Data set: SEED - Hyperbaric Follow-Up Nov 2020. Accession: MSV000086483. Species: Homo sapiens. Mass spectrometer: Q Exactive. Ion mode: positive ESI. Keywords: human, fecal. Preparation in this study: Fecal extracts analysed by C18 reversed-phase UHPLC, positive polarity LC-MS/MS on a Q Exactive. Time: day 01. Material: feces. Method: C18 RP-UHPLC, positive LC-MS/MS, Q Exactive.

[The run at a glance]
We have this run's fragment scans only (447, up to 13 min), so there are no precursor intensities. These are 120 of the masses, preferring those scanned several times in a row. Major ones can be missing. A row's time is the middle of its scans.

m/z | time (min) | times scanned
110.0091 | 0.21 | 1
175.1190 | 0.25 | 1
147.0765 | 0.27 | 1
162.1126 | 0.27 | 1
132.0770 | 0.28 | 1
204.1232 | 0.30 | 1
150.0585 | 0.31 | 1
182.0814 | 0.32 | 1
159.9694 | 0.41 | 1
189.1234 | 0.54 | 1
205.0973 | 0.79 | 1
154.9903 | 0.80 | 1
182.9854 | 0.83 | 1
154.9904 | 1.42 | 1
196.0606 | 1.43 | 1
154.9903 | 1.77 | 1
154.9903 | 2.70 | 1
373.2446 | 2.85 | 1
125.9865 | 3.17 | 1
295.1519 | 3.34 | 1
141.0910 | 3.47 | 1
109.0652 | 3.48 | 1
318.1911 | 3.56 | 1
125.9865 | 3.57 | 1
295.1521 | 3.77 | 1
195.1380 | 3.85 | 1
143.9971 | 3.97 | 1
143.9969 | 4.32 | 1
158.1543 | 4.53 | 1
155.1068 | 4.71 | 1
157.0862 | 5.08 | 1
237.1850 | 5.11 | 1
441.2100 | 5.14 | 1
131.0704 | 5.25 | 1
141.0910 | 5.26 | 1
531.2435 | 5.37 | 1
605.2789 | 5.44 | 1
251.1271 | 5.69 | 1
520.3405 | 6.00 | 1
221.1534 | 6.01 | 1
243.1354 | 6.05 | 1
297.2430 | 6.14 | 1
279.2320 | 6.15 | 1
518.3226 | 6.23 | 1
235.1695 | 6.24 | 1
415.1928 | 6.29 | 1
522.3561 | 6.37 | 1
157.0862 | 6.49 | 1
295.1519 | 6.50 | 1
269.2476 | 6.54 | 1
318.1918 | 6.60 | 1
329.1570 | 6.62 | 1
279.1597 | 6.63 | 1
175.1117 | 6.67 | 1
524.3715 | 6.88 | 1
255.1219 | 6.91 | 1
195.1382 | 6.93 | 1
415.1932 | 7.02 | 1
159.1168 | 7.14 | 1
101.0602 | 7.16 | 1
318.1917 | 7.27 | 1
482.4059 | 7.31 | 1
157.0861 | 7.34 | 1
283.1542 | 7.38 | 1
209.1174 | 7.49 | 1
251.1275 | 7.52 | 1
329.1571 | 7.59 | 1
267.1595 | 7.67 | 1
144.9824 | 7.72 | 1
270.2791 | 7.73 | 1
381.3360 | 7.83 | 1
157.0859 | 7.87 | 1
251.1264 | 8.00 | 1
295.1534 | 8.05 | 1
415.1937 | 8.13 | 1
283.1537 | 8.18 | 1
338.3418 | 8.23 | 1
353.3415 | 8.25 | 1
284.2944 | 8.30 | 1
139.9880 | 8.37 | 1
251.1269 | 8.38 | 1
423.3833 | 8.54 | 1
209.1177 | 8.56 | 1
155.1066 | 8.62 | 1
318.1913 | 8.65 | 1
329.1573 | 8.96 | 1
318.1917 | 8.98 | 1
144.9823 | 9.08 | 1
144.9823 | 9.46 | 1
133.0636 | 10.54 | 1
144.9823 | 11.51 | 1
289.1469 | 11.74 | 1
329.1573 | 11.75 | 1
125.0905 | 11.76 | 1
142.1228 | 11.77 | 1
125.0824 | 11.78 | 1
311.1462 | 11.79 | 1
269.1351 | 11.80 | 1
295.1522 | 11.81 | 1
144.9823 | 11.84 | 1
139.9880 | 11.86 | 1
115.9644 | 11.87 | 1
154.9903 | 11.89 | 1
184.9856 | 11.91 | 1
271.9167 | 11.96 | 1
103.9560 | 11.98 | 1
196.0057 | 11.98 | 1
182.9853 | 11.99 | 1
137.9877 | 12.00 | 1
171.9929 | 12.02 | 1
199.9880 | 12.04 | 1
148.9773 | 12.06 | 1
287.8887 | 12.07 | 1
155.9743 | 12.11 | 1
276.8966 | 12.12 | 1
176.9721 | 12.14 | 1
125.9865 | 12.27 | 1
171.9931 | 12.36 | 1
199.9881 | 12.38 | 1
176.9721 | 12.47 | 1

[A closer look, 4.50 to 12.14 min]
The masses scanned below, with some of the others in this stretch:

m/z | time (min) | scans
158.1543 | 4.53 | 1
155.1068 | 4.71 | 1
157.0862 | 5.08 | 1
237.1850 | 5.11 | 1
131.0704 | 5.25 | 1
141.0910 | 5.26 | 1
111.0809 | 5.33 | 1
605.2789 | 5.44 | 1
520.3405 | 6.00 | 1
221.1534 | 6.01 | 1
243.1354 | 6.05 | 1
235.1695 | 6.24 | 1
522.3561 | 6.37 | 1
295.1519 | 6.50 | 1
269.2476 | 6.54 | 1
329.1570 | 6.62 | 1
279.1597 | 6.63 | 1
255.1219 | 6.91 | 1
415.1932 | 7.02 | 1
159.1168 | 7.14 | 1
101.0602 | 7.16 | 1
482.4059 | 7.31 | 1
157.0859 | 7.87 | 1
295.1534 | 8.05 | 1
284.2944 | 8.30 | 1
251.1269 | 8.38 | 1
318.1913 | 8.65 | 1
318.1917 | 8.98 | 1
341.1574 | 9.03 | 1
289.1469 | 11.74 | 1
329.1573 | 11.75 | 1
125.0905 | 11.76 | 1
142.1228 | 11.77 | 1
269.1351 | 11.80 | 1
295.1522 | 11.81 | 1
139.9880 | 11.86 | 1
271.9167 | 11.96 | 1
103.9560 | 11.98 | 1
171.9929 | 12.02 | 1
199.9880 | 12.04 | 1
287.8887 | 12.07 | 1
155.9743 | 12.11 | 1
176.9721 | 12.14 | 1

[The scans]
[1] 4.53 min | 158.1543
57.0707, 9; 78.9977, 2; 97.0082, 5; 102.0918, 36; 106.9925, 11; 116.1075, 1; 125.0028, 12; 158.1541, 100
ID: Neutral losses: C4H8 to 102.0918. Ion C9H20NO+, likely [M+H]+ of C9H19NO; structure open.

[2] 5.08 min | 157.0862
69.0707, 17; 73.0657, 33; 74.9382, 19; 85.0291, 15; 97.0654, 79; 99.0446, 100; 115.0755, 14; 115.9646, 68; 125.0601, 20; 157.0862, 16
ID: Composition C8H13O3+; not identified further.
Ranked candidates for C8H12O3 [M+H]+:
  4-hydroxy-6-methoxyhepta-3,5-dien-2-one, COC(C)=CC(O)=CC(C)=O: 0.30
  other: 0.70

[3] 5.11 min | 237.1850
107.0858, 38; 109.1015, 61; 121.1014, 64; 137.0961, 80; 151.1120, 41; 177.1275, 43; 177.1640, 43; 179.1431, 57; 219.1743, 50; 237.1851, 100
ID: Composition C15H25O2+; not identified further. Likely class: Prenol lipids.

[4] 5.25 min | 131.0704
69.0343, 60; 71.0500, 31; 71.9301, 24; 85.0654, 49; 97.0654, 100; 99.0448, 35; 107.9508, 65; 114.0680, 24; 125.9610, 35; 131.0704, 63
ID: Neutral losses: CH4O to 99.0448, CH2O2 to 85.0654, C2H4O2 to 71.0500. Ion C6H11O3+, likely [M+H]+ of C6H10O3; structure open.

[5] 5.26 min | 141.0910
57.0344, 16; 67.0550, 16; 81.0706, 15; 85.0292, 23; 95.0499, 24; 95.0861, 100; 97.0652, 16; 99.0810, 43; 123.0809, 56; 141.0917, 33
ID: Ion C8H13O2+, likely [M+H]+ of C8H12O2; structure open.

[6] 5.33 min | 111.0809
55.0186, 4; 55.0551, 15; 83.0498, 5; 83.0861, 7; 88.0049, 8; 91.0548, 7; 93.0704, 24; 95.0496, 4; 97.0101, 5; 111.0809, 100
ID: Composition C7H11O+; not identified further.

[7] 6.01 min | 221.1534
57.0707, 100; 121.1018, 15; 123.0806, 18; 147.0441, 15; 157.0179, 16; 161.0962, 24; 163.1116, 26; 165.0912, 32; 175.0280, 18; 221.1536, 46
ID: Neutral losses: C4H8 to 165.0912. Tentative composition C14H21O2+. This spectrum alone may not be enough to confirm it.

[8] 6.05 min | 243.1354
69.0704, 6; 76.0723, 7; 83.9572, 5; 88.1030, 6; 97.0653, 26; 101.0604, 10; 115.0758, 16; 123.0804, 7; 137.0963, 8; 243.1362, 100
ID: Tentative composition C14H20NaO2+.
Ranked candidates for C14H20O2 [M+Na]+:
  butibufen, CCC(C(=O)O)c1ccc(CC(C)C)cc1: 0.41
  Hexyl phenylacetate, CCCCCCOC(=O)Cc1ccccc1: 0.03
  other: 0.56

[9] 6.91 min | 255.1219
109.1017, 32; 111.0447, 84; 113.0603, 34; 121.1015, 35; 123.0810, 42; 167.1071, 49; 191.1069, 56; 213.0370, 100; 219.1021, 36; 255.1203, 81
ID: Neutral losses: 2 H2O to 219.1021, CH2O2 + H2O to 191.1069. By mass alone: 121.1015 C9H13+, 113.0603 C6H9O2+, 111.0447 C6H7O2+, 109.1017 C8H13+. No confident formula. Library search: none.

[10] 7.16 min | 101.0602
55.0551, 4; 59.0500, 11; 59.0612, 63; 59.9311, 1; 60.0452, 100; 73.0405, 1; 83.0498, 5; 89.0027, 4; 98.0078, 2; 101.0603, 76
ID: Neutral losses: C2H2O to 59.0500. Tentative composition C5H9O2+. This spectrum alone may not be enough to confirm it. Some main peaks are unassigned, so the spectrum may be mixed.

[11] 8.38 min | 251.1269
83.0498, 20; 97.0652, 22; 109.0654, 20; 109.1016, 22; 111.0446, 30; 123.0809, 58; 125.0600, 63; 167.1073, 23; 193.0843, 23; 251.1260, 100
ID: By mass alone: 125.0600 C7H9O2+, 111.0446 C6H7O2+, 109.1016 C8H13+, 109.0654 C7H9O+, 97.0652 C6H9O+. No confident formula. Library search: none.

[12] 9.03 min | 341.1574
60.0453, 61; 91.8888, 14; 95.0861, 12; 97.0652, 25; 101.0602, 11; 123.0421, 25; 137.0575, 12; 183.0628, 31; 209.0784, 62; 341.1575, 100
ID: Ion C15H26NaO7+, likely [M+Na]+ of C15H26O7; structure open.

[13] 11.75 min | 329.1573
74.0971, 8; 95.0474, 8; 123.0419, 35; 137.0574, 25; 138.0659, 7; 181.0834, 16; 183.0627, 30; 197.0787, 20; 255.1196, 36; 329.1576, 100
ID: Ion C14H26NaO7+, likely [M+Na]+ of C14H26O7; structure open.

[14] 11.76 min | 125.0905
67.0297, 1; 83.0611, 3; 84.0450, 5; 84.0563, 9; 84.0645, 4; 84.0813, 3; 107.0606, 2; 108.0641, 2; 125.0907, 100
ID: Neutral losses: NH3 to 108.0641. No confident formula. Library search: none.

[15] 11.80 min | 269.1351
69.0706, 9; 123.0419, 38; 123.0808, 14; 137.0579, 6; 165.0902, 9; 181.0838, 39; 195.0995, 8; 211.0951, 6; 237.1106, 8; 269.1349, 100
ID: Neutral losses: CH4O to 237.1106. By mass alone: 69.0706 C5H9+. No confident formula. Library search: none.

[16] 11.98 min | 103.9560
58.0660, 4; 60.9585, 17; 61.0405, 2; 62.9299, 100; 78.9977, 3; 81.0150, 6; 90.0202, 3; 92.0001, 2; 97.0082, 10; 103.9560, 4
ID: Likely inorganic or metal-containing ion.

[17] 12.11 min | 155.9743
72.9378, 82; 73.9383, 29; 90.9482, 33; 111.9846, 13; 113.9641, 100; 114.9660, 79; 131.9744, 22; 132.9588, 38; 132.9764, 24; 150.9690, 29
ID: Likely inorganic or metal-containing ion.

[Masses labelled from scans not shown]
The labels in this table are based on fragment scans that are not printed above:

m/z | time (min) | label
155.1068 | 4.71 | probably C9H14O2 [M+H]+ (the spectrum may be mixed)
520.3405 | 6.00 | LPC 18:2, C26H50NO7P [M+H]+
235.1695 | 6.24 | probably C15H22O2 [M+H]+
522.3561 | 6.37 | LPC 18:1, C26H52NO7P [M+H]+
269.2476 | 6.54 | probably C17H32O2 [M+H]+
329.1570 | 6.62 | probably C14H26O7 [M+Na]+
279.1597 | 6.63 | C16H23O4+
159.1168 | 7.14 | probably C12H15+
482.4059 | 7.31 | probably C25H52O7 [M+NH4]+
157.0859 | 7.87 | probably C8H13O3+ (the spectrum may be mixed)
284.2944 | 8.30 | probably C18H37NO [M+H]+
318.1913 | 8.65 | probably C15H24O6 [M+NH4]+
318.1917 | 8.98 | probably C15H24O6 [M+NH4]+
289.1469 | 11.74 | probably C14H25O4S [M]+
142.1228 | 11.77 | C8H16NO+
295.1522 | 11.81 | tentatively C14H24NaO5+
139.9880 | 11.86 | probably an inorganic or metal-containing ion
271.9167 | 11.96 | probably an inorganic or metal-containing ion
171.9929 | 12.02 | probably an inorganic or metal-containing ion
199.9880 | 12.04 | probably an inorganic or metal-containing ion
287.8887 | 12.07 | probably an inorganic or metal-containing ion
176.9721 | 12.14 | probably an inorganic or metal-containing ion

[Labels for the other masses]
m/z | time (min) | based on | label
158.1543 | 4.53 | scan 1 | probably C9H19NO [M+H]+
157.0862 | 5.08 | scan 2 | C8H13O3+
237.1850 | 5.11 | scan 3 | C15H25O2+
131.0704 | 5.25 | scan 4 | probably C6H10O3 [M+H]+
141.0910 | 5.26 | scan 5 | probably C8H12O2 [M+H]+
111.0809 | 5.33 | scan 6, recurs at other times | C7H11O+ (perhaps background, or a peak's tail)
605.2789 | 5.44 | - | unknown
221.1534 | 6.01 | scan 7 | tentatively C14H21O2+
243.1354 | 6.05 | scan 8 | tentatively C14H20NaO2+
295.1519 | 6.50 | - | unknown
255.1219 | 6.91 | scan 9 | unknown
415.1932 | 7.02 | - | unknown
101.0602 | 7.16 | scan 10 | tentatively C5H9O2+ (the spectrum may be mixed)
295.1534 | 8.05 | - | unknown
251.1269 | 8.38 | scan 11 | unknown
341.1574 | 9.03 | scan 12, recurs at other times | probably C15H26O7 [M+Na]+ (perhaps background, or a peak's tail)
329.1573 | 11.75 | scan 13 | probably C14H26O7 [M+Na]+
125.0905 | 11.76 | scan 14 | unknown
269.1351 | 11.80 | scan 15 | unknown
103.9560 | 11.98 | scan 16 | probably an inorganic or metal-containing ion
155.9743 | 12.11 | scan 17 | probably an inorganic or metal-containing ion